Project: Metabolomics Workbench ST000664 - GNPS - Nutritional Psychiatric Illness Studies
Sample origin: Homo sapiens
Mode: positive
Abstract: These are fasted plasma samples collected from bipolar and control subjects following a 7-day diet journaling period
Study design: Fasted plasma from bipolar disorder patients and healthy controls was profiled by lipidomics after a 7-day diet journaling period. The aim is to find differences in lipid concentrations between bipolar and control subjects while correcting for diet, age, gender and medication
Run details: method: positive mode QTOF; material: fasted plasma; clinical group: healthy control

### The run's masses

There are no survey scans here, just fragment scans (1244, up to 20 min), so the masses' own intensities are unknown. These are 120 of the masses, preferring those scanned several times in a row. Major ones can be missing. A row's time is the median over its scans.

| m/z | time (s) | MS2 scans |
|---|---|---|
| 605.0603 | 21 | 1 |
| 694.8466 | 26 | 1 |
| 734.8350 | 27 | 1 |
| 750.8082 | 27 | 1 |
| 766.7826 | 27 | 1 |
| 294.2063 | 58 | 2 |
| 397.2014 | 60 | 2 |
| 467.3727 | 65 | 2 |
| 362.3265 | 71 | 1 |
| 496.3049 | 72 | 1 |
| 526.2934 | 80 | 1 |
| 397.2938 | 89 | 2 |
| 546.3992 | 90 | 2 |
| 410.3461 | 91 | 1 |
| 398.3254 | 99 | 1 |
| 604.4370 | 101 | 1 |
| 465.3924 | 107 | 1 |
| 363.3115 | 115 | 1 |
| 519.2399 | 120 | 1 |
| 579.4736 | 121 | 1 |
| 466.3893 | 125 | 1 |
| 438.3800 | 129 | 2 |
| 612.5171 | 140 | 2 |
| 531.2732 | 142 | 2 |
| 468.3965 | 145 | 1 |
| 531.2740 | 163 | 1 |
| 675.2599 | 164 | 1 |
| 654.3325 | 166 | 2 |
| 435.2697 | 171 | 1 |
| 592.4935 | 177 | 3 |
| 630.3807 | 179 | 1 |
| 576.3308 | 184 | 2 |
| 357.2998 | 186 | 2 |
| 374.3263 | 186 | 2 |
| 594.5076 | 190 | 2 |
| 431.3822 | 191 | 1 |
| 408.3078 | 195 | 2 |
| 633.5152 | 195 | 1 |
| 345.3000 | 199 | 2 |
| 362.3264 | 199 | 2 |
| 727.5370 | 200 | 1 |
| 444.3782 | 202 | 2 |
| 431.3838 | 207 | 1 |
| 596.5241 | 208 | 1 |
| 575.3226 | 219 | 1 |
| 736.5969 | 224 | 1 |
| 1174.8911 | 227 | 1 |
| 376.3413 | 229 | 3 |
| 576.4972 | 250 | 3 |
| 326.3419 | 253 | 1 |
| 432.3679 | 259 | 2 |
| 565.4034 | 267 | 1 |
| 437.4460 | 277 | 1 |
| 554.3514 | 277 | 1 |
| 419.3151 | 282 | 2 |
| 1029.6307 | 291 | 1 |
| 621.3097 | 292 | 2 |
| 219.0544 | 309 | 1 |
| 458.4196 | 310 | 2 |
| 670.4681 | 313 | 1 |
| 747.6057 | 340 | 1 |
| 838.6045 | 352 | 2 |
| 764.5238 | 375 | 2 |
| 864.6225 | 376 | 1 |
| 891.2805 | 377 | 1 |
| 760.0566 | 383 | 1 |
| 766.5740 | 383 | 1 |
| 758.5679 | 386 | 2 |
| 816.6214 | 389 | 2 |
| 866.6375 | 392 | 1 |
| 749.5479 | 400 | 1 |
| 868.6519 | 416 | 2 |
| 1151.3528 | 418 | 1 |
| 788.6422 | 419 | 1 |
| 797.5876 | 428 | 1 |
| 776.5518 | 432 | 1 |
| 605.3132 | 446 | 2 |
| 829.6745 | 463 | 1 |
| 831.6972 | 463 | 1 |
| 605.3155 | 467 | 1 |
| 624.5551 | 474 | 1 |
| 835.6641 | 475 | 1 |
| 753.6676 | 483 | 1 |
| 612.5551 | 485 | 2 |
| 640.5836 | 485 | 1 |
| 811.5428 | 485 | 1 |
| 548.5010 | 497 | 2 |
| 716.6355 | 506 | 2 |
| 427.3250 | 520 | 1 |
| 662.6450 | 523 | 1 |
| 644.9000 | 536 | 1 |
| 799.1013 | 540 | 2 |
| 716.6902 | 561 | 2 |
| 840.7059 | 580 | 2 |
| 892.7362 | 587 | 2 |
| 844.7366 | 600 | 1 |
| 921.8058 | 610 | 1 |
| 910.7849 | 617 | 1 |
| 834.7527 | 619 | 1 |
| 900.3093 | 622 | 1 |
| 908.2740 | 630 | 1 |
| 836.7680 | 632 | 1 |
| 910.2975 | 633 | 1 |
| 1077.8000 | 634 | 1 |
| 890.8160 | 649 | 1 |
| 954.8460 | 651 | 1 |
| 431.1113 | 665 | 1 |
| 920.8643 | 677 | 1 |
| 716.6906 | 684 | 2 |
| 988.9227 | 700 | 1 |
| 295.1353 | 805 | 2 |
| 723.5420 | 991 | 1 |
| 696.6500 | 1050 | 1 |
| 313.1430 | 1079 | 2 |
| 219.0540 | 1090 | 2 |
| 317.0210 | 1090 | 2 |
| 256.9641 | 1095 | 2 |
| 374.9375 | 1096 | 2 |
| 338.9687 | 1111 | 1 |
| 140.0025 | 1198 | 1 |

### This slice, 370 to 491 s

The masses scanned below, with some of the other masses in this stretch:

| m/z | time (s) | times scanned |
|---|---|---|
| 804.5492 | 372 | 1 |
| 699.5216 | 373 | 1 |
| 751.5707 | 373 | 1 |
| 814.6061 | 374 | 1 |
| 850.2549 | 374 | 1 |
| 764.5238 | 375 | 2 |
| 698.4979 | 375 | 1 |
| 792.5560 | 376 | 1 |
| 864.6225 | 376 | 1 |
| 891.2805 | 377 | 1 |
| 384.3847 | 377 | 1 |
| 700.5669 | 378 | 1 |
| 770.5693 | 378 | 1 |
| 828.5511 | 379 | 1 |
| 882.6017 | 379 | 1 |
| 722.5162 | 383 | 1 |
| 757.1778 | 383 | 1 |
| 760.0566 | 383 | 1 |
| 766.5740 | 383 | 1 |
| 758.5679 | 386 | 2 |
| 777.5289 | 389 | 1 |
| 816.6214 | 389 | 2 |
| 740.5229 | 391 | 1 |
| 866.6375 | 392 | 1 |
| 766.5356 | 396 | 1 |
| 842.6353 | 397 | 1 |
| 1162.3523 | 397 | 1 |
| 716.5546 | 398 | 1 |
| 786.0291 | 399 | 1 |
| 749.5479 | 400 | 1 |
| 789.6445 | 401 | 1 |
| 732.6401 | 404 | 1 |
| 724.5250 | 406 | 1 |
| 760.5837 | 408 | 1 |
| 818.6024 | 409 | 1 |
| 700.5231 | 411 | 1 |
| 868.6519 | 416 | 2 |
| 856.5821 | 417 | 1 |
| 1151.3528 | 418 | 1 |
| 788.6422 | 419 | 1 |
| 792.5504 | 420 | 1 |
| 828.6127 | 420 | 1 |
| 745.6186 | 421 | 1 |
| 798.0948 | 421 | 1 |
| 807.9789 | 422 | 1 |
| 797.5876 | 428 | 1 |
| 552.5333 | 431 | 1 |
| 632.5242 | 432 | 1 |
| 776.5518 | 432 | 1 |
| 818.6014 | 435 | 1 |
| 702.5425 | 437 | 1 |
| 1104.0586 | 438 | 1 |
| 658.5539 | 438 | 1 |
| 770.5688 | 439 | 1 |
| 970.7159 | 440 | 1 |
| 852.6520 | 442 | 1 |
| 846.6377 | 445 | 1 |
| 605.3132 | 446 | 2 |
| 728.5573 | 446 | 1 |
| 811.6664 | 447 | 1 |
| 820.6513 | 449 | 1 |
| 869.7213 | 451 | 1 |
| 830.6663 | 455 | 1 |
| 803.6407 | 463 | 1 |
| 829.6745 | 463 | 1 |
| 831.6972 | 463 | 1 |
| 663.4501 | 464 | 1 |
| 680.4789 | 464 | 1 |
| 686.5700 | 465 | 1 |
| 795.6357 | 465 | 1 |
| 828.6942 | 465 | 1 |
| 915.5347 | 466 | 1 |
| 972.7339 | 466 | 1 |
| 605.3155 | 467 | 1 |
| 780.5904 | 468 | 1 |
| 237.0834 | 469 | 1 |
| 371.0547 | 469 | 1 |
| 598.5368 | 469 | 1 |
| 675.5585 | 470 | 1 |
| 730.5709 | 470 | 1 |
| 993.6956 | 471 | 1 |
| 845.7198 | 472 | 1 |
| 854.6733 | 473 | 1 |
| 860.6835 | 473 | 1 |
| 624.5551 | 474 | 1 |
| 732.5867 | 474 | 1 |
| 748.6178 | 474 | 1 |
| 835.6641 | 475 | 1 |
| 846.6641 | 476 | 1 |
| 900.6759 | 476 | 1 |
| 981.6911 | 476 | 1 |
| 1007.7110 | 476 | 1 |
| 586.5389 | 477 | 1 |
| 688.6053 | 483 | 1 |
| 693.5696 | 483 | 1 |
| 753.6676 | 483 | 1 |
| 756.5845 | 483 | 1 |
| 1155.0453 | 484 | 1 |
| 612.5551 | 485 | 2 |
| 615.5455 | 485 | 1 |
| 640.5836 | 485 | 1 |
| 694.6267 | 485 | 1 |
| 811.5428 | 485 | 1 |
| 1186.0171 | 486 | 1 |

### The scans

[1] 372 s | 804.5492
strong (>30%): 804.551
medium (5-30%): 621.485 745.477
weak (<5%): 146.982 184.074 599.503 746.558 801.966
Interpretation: C44H80NNaO8P+; most likely C44H80NO8P as [M+Na]+. No structure assigned. Estimated probability 0.74. Likely class: Glycerophospholipids.
Assigned peaks: 804.551 precursor; 745.477 C41H71NaO8P+; 146.982 C2H5NaO4P+

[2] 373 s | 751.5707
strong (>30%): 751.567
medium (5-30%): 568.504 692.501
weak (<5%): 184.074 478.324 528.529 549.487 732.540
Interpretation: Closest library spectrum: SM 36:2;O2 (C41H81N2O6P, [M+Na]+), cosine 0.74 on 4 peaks; too weak to name it. Neutral losses: C3H9N to 692.501.

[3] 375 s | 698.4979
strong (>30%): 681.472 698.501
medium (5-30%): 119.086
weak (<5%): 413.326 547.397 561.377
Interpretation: Best ion formula, uncertain: C42H68NO7+. Estimated probability 0.58.
Candidates for C42H64O7 [M+NH4]+, with the chance of each: CCCCCCCCCCCCCCCCCC(=O)OCC(O)C1OC(c2ccc(C)c(C)c2)OC2COC(c3ccc(C)c(C)c3)OC21, p=0.14; something else, p=0.86
Assigned peaks: 698.501 precursor; 681.472 C42H65O7+; 547.397 C33H55O6+; 119.086 C9H11+

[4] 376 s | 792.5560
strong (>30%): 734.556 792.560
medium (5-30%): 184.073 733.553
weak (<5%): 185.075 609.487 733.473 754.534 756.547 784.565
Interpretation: Best ion formula, uncertain: C45H79NO8P+.

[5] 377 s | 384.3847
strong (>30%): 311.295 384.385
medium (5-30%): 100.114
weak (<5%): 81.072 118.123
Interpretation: The ion is C24H50NO2+. Estimated probability 1.00.
Assigned peaks: 384.385 precursor; 311.295 C20H39O2+; 118.123 C6H16NO+

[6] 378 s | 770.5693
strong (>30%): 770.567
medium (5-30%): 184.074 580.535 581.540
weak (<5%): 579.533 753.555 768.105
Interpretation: The ion is best explained as C43H81NO8P+.
Assigned peaks: 770.567 precursor; 579.533 C37H71O4+; 184.074 C5H15NO4P+

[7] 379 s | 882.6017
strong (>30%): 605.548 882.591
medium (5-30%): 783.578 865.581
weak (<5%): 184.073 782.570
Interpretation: Lipid: PI 36:1 (C45H85O13P, [M+NH4]+).
Assigned peaks: 865.581 C45H86O13P+; 783.578 C41H84O11P+

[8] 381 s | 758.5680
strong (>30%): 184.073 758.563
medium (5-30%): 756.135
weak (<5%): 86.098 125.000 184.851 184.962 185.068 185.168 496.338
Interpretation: [M+H]+ of PC 34:2, C42H80NO8P (rule-based lipid annotation). Sum composition; the individual chains are not resolved.
Assigned peaks: 758.563 precursor; 496.338 C24H51NO7P+; 184.073 C5H15NO4P+; 125.000 C2H6O4P+; 86.098 C5H12N+

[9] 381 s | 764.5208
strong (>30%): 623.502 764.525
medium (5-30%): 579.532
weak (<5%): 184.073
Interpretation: phosphatidylethanolamine; PE 38:6; C43H74NO8P; [M+H]+.

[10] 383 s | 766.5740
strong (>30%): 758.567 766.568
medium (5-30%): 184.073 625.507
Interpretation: The ion is C44H81NO7P+. Some main peaks are unassigned, so the spectrum may be mixed.

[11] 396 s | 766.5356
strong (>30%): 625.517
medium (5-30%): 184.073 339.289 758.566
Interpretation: The ion is C43H77NO8P+.

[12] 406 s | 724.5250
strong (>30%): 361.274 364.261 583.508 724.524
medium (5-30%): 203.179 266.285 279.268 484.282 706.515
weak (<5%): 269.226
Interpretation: A weak lead: PE O-36:5, C41H74NO7P, [M+H]+. Estimated probability 0.59.
Assigned peaks: 724.524 precursor; 706.515 C41H73NO6P+; 583.508 C39H67O3+; 484.282 C25H43NO6P+; 364.261 C18H39NO4P+; 361.274 C23H37O3+; 279.268 C19H35O+; 269.226 C20H29+; 266.285 C18H36N+; 203.179 C15H23+

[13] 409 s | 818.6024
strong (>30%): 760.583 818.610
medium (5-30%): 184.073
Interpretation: A weak lead: PC O-40:7, C48H84NO7P, [M+H]+. Estimated probability 0.70.
Assigned peaks: 818.610 precursor; 760.583 C46H81O6P+•; 184.073 C5H15NO4P+

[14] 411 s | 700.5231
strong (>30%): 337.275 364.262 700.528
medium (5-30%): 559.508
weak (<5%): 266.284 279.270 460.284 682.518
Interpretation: A weak lead: PE O-34:3, C39H74NO7P, [M+H]+. Estimated probability 0.58.
Assigned peaks: 700.528 precursor; 559.508 C37H67O3+; 460.284 C23H43NO6P+; 337.275 C21H37O3+; 279.270 C19H35O+

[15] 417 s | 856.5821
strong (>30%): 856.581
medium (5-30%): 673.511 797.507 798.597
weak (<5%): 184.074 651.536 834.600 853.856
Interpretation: The ion is C48H84NNaO8P+. Estimated probability 0.91. Likely class: Glycerophospholipids.
Assigned peaks: 856.581 precursor; 797.507 C45H75NaO8P+

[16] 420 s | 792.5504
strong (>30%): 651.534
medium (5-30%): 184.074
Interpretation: The ion is C45H79NO8P+.

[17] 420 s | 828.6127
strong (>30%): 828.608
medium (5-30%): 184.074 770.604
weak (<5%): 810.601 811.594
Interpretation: A weak lead: PC 38:3;O, C46H86NO9P, [M+H]+. Estimated probability 0.66.
Assigned peaks: 828.608 precursor; 810.601 C46H85NO8P+; 770.604 C44H85NO7P+; 184.074 C5H15NO4P+

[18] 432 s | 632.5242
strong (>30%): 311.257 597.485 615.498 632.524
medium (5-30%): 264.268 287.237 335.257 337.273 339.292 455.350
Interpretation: The ion is C39H70NO5+. A better scan would help confirm this. Estimated probability 0.94.
Assigned peaks: 632.524 precursor; 615.498 C39H67O5+; 597.485 C39H65O4+; 339.292 C21H39O3+; 337.273 C21H37O3+; 335.257 C21H35O3+; 311.257 C19H35O3+; 287.237 C20H31O+; 264.268 C18H34N+

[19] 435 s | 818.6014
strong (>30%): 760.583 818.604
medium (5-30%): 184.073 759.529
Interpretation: Likely the lipid PC O-40:7 (C48H84NO7P, [M+H]+). Estimated probability 0.83.
Assigned peaks: 818.604 precursor; 760.583 C46H81O6P+•; 759.529 C45H76O7P+; 184.073 C5H15NO4P+

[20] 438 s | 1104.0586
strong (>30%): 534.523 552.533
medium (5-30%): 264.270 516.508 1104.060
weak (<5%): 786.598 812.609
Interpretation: Best ion formula, uncertain: C70H139N2O6+. Some main peaks are unassigned, so the spectrum may be mixed.

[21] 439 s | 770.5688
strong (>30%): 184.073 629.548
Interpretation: The ion is C43H81NO8P+. Estimated probability 1.00. Likely class: Glycerophospholipids.
Assigned peaks: 629.548 C41H73O4+; 184.073 C5H15NO4P+

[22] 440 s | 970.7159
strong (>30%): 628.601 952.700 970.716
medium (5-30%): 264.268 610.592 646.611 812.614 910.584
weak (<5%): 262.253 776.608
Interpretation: The ion is C54H100NO13+. Estimated probability 0.99.
Assigned peaks: 970.716 precursor; 812.614 C42H86NO13+; 776.608 C46H82NO8+; 646.611 C42H80NO3+; 610.592 C42H76NO+; 264.268 C18H34N+; 262.253 C18H32N+

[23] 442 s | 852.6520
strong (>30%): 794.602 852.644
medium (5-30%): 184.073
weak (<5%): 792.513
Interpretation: Best ion formula, uncertain: C49H91NO8P+. A better scan would help confirm this. Estimated probability 0.70.
Assigned peaks: 852.644 precursor; 794.602 C46H85NO7P+; 184.073 C5H15NO4P+

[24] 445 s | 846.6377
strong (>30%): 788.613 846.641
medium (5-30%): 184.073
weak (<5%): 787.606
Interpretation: A weak lead: PC O-42:7, C50H88NO7P, [M+H]+. A better scan would help confirm this. Estimated probability 0.69.
Assigned peaks: 846.641 precursor; 788.613 C48H85O6P+•; 184.073 C5H15NO4P+

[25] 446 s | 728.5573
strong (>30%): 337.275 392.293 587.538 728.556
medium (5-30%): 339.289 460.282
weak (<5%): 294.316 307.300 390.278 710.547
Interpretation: A weak lead: PE O-36:3, C41H78NO7P, [M+H]+. Estimated probability 0.52.
Assigned peaks: 728.556 precursor; 587.538 C39H71O3+; 460.282 C23H43NO6P+; 339.289 C21H39O3+; 337.275 C21H37O3+; 307.300 C21H39O+

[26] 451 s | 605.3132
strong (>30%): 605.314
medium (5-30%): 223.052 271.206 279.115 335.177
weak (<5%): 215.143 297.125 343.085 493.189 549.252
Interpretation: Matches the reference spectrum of Bis (2,4-di-tert-butylphenyl) pentaerythritol diphosphite. Formula C33H50O6P2, ion [M+H]+, structure CC(C)(C)c1ccc(OP2OCC3(CO2)COP(Oc2ccc(C(C)(C)C)cc2C(C)(C)C)OC3)c(C(C)(C)C)c1.
Assigned peaks: 605.314 precursor; 279.115 C15H20O3P+; 271.206 C19H27O+; 223.052 C11H12O3P+; 215.143 C15H19O+

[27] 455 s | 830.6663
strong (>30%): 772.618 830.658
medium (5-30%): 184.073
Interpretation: C47H93NO8P+; most likely C47H92NO8P as [M+H]+. No structure assigned. A better scan would help confirm this. Estimated probability 0.73.
Assigned peaks: 830.658 precursor; 772.618 C44H87NO7P+; 184.073 C5H15NO4P+

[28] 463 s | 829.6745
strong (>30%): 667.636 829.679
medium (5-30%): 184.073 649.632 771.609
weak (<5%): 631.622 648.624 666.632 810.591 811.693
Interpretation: A weak lead: SM 42:2;O3, C47H93N2O7P, [M+H]+. Estimated probability 0.61.
Assigned peaks: 829.679 precursor; 771.609 C43H84N2O7P+; 649.632 C46H81O+; 631.622 C46H79+; 184.073 C5H15NO4P+

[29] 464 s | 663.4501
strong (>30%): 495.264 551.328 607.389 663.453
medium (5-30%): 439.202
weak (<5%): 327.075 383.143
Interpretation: Putatively Tris(2,4-di-tert-butylphenyl)phosphate (C42H63O4P, [M+H]+): CC(C)(C)c1ccc(OP(=O)(Oc2ccc(C(C)(C)C)cc2C(C)(C)C)Oc2ccc(C(C)(C)C)cc2C(C)(C)C)c(C(C)(C)C)c1.
Assigned peaks: 663.453 precursor; 607.389 C38H56O4P+; 551.328 C34H48O4P+; 495.264 C30H40O4P+; 439.202 C26H32O4P+; 383.143 C22H24O4P+

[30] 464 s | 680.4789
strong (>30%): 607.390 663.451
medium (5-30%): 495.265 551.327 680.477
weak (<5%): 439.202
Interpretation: Appears at about the same time as scan 29, and the two masses fit one molecule, C42H63O4P, as [M+H]+ there and [M+NH4]+ here. Likely Tris(2,4-di-tert-butylphenyl)phosphate, CC(C)(C)c1ccc(OP(=O)(Oc2ccc(C(C)(C)C)cc2C(C)(C)C)Oc2ccc(C(C)(C)C)cc2C(C)(C)C)c(C(C)(C)C)c1 (C42H63O4P, [M+NH4]+). Estimated probability 0.73.
Candidates for C42H63O4P [M+NH4]+, with the chance of each: Tris(2,4-di-tert-butylphenyl)phosphate, CC(C)(C)c1ccc(OP(=O)(Oc2ccc(C(C)(C)C)cc2C(C)(C)C)Oc2ccc(C(C)(C)C)cc2C(C)(C)C)c(C(C)(C)C)c1, p=0.73; tris(3,5-ditert-butylphenyl) phosphate, CC(C)(C)c1cc(OP(=O)(Oc2cc(C(C)(C)C)cc(C(C)(C)C)c2)Oc2cc(C(C)(C)C)cc(C(C)(C)C)c2)cc(C(C)(C)C)c1, p=0.04; something else, p=0.23
Assigned peaks: 680.477 precursor; 663.451 C42H64O4P+; 607.390 C38H56O4P+; 551.327 C34H48O4P+; 495.265 C30H40O4P+; 439.202 C26H32O4P+

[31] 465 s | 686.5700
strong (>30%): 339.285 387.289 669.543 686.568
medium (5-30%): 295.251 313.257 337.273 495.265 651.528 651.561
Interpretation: C43H76NO5+; most likely C43H72O5 as [M+NH4]+. No structure assigned. Estimated probability 0.95.
Assigned peaks: 686.568 precursor; 669.543 C43H73O5+; 387.289 C25H39O3+; 337.273 C21H37O3+

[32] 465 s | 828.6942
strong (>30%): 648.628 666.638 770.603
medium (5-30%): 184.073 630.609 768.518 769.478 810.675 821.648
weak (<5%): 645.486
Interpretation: A weak lead: HexCer 42:1;O3, C48H93NO9, [M+H]+. Estimated probability 0.54.
Assigned peaks: 666.638 C42H84NO4+; 648.628 C42H82NO3+

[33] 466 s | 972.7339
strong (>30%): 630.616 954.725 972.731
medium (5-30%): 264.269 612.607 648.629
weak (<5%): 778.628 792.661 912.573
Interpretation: A weak lead: Hex2Cer 42:2;O2, C54H101NO13, [M+H]+. Estimated probability 0.58.
Assigned peaks: 972.731 precursor; 954.725 C54H100NO12+; 792.661 C44H90NO10+; 648.629 C42H82NO3+; 630.616 C42H80NO2+; 264.269 C18H34N+

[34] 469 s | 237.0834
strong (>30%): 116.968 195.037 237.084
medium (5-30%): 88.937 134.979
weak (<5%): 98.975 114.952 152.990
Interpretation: Likely inorganic or metal-containing ion. Estimated probability 0.93.

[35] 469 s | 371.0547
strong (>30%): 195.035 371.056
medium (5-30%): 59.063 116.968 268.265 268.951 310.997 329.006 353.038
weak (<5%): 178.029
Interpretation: Likely metal adduct ion. A better scan would help confirm this. Estimated probability 0.73.

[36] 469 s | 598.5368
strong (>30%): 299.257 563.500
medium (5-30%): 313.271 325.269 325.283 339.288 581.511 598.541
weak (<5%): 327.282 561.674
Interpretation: The fragments point to diacylglycerol: DG 15:0_18:1, C36H68O5, [M+NH4]+.
Assigned peaks: 598.541 precursor; 339.288 C21H39O3+; 299.257 C18H35O3+

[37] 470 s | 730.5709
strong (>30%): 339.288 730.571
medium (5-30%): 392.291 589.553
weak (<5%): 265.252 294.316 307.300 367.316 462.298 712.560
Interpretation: A weak lead: PE O-36:2, C41H80NO7P, [M+H]+. Estimated probability 0.55.
Assigned peaks: 730.571 precursor; 712.560 C41H79NO6P+; 589.553 C39H73O3+; 462.298 C23H45NO6P+; 392.291 C20H43NO4P+; 339.288 C21H39O3+; 307.300 C21H39O+

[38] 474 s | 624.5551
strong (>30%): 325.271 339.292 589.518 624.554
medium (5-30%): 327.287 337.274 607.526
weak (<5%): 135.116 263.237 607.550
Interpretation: C38H74NO5+; most likely C38H70O5 as [M+NH4]+. No structure assigned. Estimated probability 0.99.
Assigned peaks: 624.554 precursor; 607.526 C38H71O5+; 589.518 C38H69O4+; 339.292 C21H39O3+; 337.274 C21H37O3+

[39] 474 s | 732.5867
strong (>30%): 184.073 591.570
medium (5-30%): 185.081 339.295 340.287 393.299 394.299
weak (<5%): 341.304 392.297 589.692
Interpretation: Best ion formula, uncertain: C41H83NO7P+. Estimated probability 0.82. Likely class: Glycerophospholipids.
Assigned peaks: 591.570 C39H75O3+; 394.299 C23H40NO4+; 393.299 C24H41O4+; 340.287 C20H38NO3+; 185.081 C9H13O4+; 184.073 C5H15NO4P+

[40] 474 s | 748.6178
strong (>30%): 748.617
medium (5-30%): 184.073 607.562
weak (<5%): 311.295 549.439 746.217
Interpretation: Level 3: PC O-34:0 | C42H86NO7P | [M+H]+.
Assigned peaks: 748.617 precursor; 184.073 C5H15NO4P+

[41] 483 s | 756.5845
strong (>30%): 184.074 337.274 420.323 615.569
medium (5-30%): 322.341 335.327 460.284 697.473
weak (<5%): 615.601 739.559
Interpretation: The ion is C43H83NO7P+. Estimated probability 1.00.
Assigned peaks: 615.569 C41H75O3+; 460.284 C23H43NO6P+; 420.323 C22H47NO4P+; 337.274 C21H37O3+; 184.074 C5H15NO4P+

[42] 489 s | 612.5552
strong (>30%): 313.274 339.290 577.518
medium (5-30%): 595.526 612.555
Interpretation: The fragments point to diacylglycerol: DG 16:0_18:1, C37H70O5, [M+NH4]+.
Assigned peaks: 612.555 precursor; 577.518 C37H69O4+; 339.290 C21H39O3+; 313.274 C19H37O3+

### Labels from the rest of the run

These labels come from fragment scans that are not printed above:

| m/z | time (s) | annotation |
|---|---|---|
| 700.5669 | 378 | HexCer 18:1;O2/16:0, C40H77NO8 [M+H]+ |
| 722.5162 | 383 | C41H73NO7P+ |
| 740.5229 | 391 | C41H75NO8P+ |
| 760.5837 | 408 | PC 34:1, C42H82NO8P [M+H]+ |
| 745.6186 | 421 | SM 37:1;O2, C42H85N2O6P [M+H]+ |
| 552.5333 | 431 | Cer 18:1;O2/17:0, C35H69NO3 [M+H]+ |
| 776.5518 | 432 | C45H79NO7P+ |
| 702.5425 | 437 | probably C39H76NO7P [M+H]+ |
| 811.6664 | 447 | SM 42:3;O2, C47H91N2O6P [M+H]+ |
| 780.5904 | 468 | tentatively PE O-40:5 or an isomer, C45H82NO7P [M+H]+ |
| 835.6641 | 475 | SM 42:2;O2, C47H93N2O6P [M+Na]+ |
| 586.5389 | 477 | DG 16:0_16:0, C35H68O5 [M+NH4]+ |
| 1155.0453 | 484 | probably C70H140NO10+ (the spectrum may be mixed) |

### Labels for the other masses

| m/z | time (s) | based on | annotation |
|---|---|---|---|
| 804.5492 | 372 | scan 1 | probably C44H80NO8P [M+Na]+ |
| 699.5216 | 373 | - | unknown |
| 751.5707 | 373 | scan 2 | unknown |
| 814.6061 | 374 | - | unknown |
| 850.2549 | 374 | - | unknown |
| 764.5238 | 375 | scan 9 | PE 38:6, C43H74NO8P [M+H]+ |
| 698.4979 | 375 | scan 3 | tentatively C42H68NO7+ |
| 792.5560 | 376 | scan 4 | tentatively C45H79NO8P+ |
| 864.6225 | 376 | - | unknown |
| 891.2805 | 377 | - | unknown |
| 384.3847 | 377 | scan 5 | C24H50NO2+ |
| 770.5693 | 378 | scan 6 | C43H81NO8P+ |
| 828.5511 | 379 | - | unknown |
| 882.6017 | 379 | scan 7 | PI 36:1, C45H85O13P [M+NH4]+ |
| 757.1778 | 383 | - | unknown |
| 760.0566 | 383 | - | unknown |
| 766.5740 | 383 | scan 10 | probably C44H81NO7P+ (the spectrum may be mixed) |
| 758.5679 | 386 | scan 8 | PC 34:2, C42H80NO8P [M+H]+ |
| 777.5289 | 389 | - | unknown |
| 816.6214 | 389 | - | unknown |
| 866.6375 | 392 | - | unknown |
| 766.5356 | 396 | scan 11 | probably C43H77NO8P+ |
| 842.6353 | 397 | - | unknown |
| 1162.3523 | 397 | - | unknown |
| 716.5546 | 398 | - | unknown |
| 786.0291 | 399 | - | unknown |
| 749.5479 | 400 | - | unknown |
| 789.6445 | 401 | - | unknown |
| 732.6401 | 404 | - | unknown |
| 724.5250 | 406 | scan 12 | tentatively PE O-36:5, C41H74NO7P [M+H]+ |
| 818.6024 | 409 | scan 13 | tentatively PC O-40:7, C48H84NO7P [M+H]+ |
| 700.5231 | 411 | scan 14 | tentatively PE O-34:3, C39H74NO7P [M+H]+ |
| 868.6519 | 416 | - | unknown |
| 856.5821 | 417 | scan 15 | C48H84NNaO8P+ |
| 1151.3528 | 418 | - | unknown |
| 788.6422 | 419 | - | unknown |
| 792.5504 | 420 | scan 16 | probably C45H79NO8P+ |
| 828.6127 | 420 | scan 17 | tentatively PC 38:3;O, C46H86NO9P [M+H]+ |
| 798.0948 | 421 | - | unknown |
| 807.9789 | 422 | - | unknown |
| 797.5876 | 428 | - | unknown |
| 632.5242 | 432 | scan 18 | probably C39H70NO5+ |
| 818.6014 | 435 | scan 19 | likely PC O-40:7, C48H84NO7P [M+H]+ |
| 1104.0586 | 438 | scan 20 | tentatively C70H139N2O6+ (the spectrum may be mixed) |
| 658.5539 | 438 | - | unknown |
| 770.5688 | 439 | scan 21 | C43H81NO8P+ |
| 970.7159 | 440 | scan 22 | C54H100NO13+ |
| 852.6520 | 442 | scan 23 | tentatively C49H91NO8P+ |
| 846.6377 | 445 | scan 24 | tentatively PC O-42:7, C50H88NO7P [M+H]+ |
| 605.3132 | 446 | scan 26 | putatively Bis (2,4-di-tert-butylphenyl) pentaerythritol diphosphite, C33H50O6P2 [M+H]+, usually a lab contaminant |
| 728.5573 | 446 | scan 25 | tentatively PE O-36:3, C41H78NO7P [M+H]+ |
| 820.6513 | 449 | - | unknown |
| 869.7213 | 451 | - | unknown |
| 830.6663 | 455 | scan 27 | probably C47H92NO8P [M+H]+ |
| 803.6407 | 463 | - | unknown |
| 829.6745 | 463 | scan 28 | tentatively SM 42:2;O3, C47H93N2O7P [M+H]+ |
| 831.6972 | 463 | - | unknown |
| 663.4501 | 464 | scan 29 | putatively Tris(2,4-di-tert-butylphenyl)phosphate, C42H63O4P [M+H]+, usually a lab contaminant |
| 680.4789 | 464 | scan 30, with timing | probably [M+NH4]+ of the molecule that gives 663.4501 (putatively Tris(2,4-di-tert-butylphenyl)phosphate), usually a lab contaminant |
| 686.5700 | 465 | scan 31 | probably C43H72O5 [M+NH4]+ |
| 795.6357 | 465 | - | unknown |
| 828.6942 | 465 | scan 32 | tentatively HexCer 42:1;O3, C48H93NO9 [M+H]+ |
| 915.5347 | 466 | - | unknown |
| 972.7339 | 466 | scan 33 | tentatively Hex2Cer 42:2;O2, C54H101NO13 [M+H]+ |
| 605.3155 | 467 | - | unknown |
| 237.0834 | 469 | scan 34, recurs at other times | probably an inorganic or metal-containing ion (perhaps background, or a peak's tail) |
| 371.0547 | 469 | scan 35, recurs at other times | probably a metal adduct ion (perhaps background, or a peak's tail) |
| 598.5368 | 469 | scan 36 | DG 15:0_18:1, C36H68O5 [M+NH4]+ |
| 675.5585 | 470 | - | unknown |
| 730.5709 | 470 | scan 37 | tentatively PE O-36:2, C41H80NO7P [M+H]+ |
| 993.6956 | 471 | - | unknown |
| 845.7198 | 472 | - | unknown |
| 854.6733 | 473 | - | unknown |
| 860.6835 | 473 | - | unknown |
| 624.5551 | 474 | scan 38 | probably C38H70O5 [M+NH4]+ |
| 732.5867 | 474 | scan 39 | tentatively C41H83NO7P+ |
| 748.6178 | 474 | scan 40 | PC O-34:0, C42H86NO7P [M+H]+ |
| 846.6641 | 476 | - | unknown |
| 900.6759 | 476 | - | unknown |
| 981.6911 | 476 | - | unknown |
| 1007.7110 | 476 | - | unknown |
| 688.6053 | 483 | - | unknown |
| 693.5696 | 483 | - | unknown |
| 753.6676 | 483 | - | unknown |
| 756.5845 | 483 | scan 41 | C43H83NO7P+ |
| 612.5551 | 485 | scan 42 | DG 16:0_18:1, C37H70O5 [M+NH4]+ |
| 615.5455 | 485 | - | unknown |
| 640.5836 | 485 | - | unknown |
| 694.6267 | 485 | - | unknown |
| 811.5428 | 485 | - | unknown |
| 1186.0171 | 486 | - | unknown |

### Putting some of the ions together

- At 464 s, 2 masses probably come from one molecule, putatively Tris(2,4-di-tert-butylphenyl)phosphate (C42H63O4P), usually a lab contaminant: 663.4501 [M+H]+ and 680.4789 [M+NH4]+.